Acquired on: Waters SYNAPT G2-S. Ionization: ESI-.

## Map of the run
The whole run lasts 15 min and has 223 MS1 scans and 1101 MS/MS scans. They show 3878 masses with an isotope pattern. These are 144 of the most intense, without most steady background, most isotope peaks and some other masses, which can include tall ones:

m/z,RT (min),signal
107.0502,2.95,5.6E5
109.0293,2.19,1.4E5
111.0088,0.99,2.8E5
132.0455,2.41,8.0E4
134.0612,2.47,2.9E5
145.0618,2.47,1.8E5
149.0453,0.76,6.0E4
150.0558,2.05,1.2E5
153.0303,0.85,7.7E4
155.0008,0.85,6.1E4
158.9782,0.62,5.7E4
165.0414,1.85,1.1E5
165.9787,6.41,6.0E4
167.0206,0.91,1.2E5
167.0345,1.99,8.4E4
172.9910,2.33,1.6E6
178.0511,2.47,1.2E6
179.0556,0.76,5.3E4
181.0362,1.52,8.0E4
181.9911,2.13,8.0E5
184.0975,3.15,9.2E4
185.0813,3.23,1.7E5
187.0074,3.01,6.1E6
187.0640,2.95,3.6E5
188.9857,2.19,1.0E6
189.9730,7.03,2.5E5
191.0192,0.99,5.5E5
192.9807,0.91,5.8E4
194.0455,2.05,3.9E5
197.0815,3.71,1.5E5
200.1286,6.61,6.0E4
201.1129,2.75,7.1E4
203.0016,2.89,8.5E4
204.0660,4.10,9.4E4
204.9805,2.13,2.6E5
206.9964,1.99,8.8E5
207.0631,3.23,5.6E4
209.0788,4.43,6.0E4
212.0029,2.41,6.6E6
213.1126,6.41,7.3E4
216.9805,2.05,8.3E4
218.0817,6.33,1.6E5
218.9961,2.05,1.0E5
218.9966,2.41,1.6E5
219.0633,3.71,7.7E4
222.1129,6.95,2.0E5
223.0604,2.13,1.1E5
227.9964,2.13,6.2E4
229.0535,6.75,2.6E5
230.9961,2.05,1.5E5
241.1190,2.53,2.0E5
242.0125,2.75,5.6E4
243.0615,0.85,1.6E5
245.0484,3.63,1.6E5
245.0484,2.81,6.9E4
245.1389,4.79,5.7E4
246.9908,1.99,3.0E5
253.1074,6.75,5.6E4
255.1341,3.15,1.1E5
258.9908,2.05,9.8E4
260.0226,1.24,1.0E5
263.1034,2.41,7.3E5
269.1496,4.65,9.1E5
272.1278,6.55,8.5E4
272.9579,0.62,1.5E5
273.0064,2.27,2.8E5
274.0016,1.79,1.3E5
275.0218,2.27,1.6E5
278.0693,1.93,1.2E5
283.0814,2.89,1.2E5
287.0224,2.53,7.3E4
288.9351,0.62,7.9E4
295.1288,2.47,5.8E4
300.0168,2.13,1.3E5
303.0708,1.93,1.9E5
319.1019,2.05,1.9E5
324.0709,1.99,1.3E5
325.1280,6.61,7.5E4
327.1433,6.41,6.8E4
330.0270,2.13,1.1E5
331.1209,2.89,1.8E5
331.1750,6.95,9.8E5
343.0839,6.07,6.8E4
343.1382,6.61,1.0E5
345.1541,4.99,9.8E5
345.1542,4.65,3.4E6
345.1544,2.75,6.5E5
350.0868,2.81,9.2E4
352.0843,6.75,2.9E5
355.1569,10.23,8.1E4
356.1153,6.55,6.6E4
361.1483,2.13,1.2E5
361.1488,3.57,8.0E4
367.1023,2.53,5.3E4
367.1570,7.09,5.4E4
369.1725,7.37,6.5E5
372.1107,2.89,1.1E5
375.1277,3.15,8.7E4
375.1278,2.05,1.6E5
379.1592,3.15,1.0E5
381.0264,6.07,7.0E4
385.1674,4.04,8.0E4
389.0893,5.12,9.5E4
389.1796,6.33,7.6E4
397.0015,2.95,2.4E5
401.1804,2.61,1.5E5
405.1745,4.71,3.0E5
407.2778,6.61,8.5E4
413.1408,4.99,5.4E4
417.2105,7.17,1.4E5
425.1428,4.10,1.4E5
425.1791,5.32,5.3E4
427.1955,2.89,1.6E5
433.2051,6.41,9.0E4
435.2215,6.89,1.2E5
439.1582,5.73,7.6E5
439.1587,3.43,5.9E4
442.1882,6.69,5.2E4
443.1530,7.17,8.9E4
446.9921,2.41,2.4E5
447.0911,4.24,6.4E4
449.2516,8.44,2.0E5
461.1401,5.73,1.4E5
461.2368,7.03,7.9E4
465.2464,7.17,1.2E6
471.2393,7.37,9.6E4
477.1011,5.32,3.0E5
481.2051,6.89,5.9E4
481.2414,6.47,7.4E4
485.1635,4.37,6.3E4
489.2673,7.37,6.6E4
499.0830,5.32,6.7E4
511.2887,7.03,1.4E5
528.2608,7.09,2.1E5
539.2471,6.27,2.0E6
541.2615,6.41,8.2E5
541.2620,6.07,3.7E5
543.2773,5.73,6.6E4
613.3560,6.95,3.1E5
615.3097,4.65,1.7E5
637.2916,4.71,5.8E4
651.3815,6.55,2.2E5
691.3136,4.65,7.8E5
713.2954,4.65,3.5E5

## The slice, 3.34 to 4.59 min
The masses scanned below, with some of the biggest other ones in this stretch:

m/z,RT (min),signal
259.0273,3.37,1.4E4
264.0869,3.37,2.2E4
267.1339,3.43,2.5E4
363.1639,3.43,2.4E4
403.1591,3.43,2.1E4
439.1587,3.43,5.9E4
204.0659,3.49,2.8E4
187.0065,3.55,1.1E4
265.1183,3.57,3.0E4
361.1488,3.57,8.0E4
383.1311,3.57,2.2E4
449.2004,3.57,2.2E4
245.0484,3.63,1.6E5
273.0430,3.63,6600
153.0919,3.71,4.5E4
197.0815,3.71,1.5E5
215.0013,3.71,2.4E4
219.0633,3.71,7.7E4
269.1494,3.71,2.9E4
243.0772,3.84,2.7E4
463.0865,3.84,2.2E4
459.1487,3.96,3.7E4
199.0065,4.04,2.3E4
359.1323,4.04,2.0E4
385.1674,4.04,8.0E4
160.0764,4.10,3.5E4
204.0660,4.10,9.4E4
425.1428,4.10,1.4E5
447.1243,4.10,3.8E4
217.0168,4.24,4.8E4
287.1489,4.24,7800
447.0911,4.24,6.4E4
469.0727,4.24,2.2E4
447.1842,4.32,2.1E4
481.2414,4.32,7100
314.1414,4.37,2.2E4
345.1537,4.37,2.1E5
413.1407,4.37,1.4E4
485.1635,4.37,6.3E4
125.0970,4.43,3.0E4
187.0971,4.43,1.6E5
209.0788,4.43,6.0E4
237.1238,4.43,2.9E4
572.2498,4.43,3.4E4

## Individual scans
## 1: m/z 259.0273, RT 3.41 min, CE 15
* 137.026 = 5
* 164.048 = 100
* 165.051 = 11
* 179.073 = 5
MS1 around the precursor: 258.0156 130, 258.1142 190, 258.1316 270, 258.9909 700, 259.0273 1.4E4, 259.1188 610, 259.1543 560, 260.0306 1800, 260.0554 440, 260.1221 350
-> Likely formula C10H12O6S ([M-H]-, ion C10H11O6S-). A better scan would help confirm this.
Fragment ions:
179.073 = C10H11O3- (SO3 lost)

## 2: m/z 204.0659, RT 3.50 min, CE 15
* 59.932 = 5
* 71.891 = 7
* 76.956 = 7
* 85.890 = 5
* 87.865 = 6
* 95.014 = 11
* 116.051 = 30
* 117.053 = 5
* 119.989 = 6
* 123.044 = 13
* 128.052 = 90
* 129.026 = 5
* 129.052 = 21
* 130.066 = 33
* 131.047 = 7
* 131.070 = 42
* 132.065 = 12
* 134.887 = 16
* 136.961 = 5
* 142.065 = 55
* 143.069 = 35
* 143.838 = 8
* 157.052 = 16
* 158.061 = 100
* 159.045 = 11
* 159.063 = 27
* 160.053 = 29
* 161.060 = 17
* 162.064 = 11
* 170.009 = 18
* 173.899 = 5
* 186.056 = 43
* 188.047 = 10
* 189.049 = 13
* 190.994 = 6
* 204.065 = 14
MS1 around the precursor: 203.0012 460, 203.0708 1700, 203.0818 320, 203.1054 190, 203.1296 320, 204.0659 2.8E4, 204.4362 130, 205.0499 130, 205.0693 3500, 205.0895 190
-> Composition C11H10NO3-; not identified further. Likely class: Indoles and derivatives.
Fragment ions:
204.065 = C11H10NO3- (precursor)
186.056 = C11H8NO2- (H2O lost)
161.060 = C10H9O2- (HNCO lost)
159.045 = C10H7O2- (CH3NO lost)
158.061 = C10H8NO- (CH2O2 lost)
142.065 = C10H8N- (CH2O3 lost)
130.066 = C9H8N- (C2H2O3 lost)
123.044 = C7H7O2- (C4H3NO lost)
116.051 = C8H6N- (C3H4O3 lost)
95.014 = C5H3O2-

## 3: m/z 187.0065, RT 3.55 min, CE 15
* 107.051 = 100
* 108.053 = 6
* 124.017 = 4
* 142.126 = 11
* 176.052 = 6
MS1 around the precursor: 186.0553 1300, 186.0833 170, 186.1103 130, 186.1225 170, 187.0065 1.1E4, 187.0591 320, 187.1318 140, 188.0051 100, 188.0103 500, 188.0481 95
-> Likely formula C7H8O4S ([M-H]-, ion C7H7O4S-). Likely class: Organic sulfuric acids and derivatives.
Candidates for C7H8O4S [M-H]-, with the chance of each:
(3-methylphenyl) hydrogen sulfate, Cc1cccc(OS(=O)(=O)O)c1 0.07
p-Cresol sulfate, Cc1ccc(OS(=O)(=O)O)cc1 0.06
none of these 0.87
Fragment ions:
107.051 = C7H7O- (SO3 lost)

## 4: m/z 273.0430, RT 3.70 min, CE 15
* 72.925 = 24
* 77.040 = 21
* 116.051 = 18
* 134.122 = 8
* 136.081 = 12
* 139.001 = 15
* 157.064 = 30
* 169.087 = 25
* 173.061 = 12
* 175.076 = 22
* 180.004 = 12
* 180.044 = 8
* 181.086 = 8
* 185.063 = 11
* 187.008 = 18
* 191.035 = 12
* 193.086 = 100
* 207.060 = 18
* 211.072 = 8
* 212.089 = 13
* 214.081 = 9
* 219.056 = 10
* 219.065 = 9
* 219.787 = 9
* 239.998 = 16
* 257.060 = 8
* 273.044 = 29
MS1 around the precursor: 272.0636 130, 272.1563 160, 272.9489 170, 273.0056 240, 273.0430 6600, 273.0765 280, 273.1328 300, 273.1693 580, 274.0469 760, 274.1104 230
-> Precursor loses SO3 to 193.086. Ranked ion formulas (unconfirmed): C11H13O6S- 0.13. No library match.

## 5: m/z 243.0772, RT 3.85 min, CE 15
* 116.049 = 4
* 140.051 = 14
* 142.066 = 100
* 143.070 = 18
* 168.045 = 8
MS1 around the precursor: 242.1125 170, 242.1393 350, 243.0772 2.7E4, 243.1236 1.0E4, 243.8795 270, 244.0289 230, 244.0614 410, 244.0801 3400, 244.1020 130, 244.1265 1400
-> Likely formula C13H12N2O3 ([M-H]-, ion C13H11N2O3-).
Candidates for C13H12N2O3 [M-H]-, with the chance of each:
Indolyl-3-acryloylglycine, O=C(O)CNC(=O)C=Cc1c[nH]c2ccccc12 0.30
2-[3-(1H-indol-2-yl)prop-2-enoylamino]acetic acid, O=C(O)CNC(=O)C=Cc1cc2ccccc2[nH]1 0.28
none of these 0.42
Fragment ions:
168.045 = C11H6NO- (C2H5NO2 lost)
142.066 = C10H8N-
140.051 = C10H6N-
116.049 = C8H6N-

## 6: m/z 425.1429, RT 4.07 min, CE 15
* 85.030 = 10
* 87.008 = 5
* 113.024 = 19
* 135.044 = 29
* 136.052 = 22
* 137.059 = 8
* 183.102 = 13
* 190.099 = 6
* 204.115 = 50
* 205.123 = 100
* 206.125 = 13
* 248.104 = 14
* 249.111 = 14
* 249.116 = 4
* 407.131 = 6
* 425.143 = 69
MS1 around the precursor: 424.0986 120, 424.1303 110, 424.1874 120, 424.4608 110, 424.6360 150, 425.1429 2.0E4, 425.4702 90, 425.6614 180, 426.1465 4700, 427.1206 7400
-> Likely formula C20H26O10 ([M-H]-, ion C20H25O10-). Likely class: Organooxygen compounds.
Candidates for C20H26O10 [M-H]-, with the chance of each:
delta-CEHC glucuronide, Cc1cc(OC2OC(C(=O)O)C(O)C(O)C2O)cc2c1OC(C)(CCC(=O)O)CC2 0.43
CC(=CCC(=O)O)CCc1cc(O)c(C)cc1OC1OC(C(=O)O)C(O)C(O)C1O (in silico) 0.04
none of these 0.53
Fragment ions:
425.143 = C20H25O10- (precursor)
407.131 = C20H23O9- (H2O lost)
205.123 = C13H17O2-
183.102 = C10H15O3-
137.059 = C8H9O2-
135.044 = C8H7O2-
113.024 = C5H5O3-
87.008 = C3H3O3-
85.030 = C4H5O2-

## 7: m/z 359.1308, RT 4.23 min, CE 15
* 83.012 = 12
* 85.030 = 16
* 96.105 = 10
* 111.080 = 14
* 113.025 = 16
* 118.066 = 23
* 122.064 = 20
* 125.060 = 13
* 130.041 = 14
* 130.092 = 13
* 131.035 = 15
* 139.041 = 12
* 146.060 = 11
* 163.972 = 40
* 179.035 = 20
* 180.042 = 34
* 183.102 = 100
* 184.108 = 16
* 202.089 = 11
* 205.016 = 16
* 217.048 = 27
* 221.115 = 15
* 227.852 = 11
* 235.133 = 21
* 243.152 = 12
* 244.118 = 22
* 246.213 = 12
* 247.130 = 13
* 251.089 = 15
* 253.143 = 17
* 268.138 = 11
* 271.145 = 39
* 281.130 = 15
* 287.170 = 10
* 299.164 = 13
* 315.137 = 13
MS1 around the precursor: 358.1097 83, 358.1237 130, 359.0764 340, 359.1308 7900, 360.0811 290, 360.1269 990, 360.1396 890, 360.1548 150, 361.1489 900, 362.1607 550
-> Formula: undetermined. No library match.

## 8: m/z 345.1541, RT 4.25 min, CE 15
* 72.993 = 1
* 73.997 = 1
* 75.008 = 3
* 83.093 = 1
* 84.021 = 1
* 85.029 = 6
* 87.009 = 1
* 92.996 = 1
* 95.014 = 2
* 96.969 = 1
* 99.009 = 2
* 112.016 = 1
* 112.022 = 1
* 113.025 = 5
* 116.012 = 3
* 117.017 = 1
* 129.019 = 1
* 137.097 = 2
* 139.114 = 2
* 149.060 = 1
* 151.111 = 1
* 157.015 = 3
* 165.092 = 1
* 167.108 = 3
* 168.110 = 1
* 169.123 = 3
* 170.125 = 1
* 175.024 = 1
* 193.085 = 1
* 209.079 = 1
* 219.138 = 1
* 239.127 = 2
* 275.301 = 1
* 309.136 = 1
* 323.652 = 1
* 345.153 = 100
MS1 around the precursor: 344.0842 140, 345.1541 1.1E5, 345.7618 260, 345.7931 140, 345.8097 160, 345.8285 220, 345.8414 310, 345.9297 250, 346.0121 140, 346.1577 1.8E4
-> Ion formula probably C16H25O8-.
Fragment ions:
345.153 = C16H25O8- (precursor)
309.136 = C16H21O6- (2 H2O lost)
239.127 = C13H19O4-
219.138 = C14H19O2-
175.024 = C6H7O6-
169.123 = C10H17O2-
167.108 = C10H15O2-
165.092 = C10H13O2-
157.015 = C6H5O5-
151.111 = C10H15O-
149.060 = C9H9O2-
137.097 = C9H13O-
129.019 = C5H5O4-
113.025 = C5H5O3-
99.009 = C4H3O3-
95.014 = C5H3O2-
87.009 = C3H3O3-
85.029 = C4H5O2-
75.008 = C2H3O3-
72.993 = C2HO3-

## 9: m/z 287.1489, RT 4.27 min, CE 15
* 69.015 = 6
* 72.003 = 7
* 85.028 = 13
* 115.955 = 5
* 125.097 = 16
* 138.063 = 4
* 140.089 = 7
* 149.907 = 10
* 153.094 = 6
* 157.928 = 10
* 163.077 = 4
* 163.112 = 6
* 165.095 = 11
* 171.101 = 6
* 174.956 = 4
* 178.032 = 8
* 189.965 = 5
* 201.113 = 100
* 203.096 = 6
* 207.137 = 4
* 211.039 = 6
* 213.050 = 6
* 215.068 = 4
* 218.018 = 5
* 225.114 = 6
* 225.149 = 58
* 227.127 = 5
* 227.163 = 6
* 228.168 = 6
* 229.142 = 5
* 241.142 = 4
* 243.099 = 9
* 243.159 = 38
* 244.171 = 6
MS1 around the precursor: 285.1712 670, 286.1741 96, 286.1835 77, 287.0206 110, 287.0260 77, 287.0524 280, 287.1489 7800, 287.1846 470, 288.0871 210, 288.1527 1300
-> Ion formula probably C14H23O6-.
Fragment ions:
243.159 = C13H23O4- (CO2 lost)
241.142 = C13H21O4- (CH2O2 lost)
227.127 = C12H19O4- (C2H4O2 lost)
225.149 = C13H21O3- (CH2O3 lost)
225.114 = C12H17O4- (C2H6O2 lost)
207.137 = C13H19O2- (CH4O4 lost)
201.113 = C10H17O4- (C4H6O2 lost)
171.101 = C9H15O3-
163.112 = C11H15O-
125.097 = C8H13O-

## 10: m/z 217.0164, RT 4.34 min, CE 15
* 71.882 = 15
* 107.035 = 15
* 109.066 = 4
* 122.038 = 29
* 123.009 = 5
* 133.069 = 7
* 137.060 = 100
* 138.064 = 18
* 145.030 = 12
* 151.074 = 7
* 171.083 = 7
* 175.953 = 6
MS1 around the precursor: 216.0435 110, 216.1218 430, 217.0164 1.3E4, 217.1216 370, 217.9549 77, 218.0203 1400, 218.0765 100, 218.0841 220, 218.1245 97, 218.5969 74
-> Likely formula C8H10O5S ([M-H]-, ion C8H9O5S-). Likely class: Organic sulfuric acids and derivatives. A better scan would help confirm this.
Candidates for C8H10O5S [M-H]-, with the chance of each:
(5-ethyl-2-hydroxyphenyl)oxidanesulfonic acid, CCc1ccc(O)c(OS(=O)(=O)O)c1 0.14
2-methoxy-4-methylphenol sulfate, COc1cc(C)ccc1OS(=O)(=O)O 0.07
none of these 0.79
Fragment ions:
137.060 = C8H9O2- (SO3 lost)
109.066 = C7H9O-

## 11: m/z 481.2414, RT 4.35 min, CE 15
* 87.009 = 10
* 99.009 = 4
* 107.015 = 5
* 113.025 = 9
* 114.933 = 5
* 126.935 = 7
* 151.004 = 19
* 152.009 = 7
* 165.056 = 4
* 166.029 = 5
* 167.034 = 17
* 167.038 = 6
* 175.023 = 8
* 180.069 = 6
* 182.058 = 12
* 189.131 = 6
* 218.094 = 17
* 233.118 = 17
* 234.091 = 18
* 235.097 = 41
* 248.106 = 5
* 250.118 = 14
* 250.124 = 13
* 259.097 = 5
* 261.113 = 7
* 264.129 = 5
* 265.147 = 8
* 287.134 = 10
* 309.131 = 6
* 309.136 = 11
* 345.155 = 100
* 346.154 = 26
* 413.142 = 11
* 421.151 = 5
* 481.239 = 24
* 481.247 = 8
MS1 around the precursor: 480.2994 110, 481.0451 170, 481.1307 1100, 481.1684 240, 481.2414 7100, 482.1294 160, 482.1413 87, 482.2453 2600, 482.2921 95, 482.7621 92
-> Ranked ion formulas (unconfirmed): C20H37N2O11- 0.10. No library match.

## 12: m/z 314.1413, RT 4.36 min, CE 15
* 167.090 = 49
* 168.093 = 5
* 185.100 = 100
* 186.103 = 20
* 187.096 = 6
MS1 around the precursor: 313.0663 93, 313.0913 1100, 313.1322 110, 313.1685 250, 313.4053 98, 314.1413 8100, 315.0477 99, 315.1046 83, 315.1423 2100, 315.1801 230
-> Precursor loses C5H7NO3 to 185.100. Ranked ion formulas (unconfirmed): C15H24NO4S- 0.18. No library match.

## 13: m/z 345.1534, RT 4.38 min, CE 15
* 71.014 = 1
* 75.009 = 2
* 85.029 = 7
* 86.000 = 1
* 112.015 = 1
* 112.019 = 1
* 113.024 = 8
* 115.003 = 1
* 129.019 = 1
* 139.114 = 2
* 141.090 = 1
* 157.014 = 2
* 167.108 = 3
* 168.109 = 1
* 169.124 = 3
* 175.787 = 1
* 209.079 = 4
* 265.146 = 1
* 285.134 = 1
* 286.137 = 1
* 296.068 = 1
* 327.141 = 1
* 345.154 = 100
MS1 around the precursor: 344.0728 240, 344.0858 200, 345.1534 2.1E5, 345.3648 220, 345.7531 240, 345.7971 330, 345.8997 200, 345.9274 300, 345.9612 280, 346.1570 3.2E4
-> Ion formula probably C16H25O8-. A better scan would help confirm this.
Fragment ions:
345.154 = C16H25O8- (precursor)
285.134 = C14H21O6- (C2H4O2 lost)
265.146 = C15H21O4- (CH4O4 lost)
169.124 = C10H17O2-
167.108 = C10H15O2-
157.014 = C6H5O5-
139.114 = C9H15O-
129.019 = C5H5O4-
115.003 = C4H3O4-
113.024 = C5H5O3-
85.029 = C4H5O2-
75.009 = C2H3O3-
71.014 = C3H3O2-

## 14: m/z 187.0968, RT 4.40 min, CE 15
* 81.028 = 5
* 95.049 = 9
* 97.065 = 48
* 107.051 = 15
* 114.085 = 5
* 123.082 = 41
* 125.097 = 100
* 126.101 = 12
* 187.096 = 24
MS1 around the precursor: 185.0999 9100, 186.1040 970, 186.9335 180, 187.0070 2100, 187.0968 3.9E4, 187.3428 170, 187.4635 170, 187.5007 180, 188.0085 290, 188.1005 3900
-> [M-H]-, C9H16O4, C(CCCCCCC(=O)O)C(=O)O, Azelaic acid [level 2]. Compound class: Lipids and lipid-like molecules / Fatty Acyls.
Fragment ions:
187.096 = C9H15O4- (precursor)
125.097 = C8H13O- (CH2O3 lost)
123.082 = C8H11O- (CH2O2 + H2O lost)
97.065 = C6H9O- (C3H6O3 lost)

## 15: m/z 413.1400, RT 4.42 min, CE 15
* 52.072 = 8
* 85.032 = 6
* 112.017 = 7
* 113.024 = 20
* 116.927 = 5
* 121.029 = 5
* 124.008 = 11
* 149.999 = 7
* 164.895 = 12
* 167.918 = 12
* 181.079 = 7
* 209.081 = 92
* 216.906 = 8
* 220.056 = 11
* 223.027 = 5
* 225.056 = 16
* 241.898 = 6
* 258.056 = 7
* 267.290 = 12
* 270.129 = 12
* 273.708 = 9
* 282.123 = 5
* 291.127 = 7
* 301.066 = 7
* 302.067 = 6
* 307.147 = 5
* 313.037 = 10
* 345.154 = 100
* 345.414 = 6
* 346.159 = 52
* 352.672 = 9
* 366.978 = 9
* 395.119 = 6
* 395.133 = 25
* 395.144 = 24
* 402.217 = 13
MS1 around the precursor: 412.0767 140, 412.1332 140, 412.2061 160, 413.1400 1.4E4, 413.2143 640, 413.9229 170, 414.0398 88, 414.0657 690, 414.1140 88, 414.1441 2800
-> Ranked ion formulas (unconfirmed): C23H25O5S- 0.14. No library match.

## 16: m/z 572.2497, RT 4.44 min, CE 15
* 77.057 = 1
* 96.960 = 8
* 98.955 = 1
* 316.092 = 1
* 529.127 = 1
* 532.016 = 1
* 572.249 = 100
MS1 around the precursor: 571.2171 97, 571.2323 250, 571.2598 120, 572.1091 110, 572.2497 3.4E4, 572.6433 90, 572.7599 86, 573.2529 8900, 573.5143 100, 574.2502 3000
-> Ranked ion formulas (unconfirmed): C27H44NO8P2- 0.27. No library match.

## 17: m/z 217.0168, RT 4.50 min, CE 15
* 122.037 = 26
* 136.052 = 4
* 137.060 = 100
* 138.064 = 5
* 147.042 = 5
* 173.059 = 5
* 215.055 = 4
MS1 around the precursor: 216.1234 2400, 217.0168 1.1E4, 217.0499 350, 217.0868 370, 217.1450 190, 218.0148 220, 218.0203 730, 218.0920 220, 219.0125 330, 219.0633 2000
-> Likely formula C8H10O5S ([M-H]-, ion C8H9O5S-). Likely class: Organic sulfuric acids and derivatives. A better scan would help confirm this.
Candidates for C8H10O5S [M-H]-, with the chance of each:
2-methoxy-4-methylphenol sulfate, COc1cc(C)ccc1OS(=O)(=O)O 0.31
none of these 0.69
Fragment ions:
137.060 = C8H9O2- (SO3 lost)

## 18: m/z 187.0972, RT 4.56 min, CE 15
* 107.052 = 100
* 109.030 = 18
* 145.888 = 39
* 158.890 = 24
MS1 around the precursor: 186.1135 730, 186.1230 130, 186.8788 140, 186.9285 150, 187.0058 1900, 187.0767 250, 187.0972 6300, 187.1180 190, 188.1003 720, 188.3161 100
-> Likely formula C9H16O4 ([M-H]-, ion C9H15O4-). Much of the strong signal is not assigned to this ion.

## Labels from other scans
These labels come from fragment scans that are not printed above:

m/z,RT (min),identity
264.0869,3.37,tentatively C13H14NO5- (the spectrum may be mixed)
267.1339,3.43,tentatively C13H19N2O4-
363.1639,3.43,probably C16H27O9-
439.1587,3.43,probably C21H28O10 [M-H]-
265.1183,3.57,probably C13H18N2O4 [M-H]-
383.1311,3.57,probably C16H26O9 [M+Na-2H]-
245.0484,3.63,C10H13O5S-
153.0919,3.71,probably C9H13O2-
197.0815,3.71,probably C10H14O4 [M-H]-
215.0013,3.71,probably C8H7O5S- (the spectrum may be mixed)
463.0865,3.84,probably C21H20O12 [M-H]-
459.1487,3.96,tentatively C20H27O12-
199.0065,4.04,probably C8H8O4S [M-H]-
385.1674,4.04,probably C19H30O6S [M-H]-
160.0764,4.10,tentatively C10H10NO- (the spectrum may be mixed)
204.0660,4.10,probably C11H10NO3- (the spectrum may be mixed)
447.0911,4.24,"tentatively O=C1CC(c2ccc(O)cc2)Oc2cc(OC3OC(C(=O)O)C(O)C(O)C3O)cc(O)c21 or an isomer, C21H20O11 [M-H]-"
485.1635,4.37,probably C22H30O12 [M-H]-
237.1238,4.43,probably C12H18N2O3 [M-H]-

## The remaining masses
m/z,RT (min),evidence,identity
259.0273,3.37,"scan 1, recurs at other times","probably C10H12O6S [M-H]- (perhaps background, or a peak's tail)"
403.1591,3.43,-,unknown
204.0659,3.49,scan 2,C11H10NO3-
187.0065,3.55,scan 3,probably C7H8O4S [M-H]-
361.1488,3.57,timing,probably [M-H]- of the molecule that gives 383.1311 (C16H26O9)
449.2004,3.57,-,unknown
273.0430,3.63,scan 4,unknown
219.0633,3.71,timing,probably [M+Na-2H]- of the molecule that gives 197.0815 (C10H14O4)
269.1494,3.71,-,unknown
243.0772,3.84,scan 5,probably C13H12N2O3 [M-H]-
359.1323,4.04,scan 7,unknown
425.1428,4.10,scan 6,probably C20H26O10 [M-H]-
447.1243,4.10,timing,probably [M+Na-2H]- of the molecule that gives 425.1428 (C20H26O10)
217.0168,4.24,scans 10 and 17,probably C8H10O5S [M-H]-
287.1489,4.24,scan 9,tentatively C14H23O6-
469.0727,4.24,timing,probably [M+Na-2H]- of the molecule that gives 447.0911 (C21H20O11)
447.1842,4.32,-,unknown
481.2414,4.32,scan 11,unknown
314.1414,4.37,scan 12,unknown
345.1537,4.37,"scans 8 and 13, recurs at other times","tentatively C16H25O8- (perhaps background, or a peak's tail)"
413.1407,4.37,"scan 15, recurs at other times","unknown (perhaps background, or a peak's tail)"
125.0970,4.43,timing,probably an in-source fragment of the molecule that gives 187.0971 (putatively Azelaic acid)
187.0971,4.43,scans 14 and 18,"putatively Azelaic acid, C9H16O4 [M-H]-"
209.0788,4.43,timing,probably [M+Na-2H]- of the molecule that gives 187.0971 (putatively Azelaic acid)
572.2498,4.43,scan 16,unknown

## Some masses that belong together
- At 3.57 min, 2 masses probably come from one molecule, C16H26O9: 383.1311 [M+Na-2H]- and 361.1488 [M-H]-.
- At 3.71 min, 2 masses probably come from one molecule, C10H14O4: 197.0815 [M-H]- and 219.0633 [M+Na-2H]-.
- At 4.10 min, 2 masses probably come from one molecule, C20H26O10: 425.1428 [M-H]- and 447.1243 [M+Na-2H]-.
- At 4.24 min, 2 masses probably come from one molecule, tentatively O=C1CC(c2ccc(O)cc2)Oc2cc(OC3OC(C(=O)O)C(O)C(O)C3O)cc(O)c21 or an isomer (C21H20O11): 447.0911 [M-H]- and 469.0727 [M+Na-2H]-.
- At 4.43 min, 3 masses probably come from one molecule, putatively Azelaic acid (C9H16O4): 187.0971 [M-H]-, 209.0788 [M+Na-2H]- and 125.0970 fragment.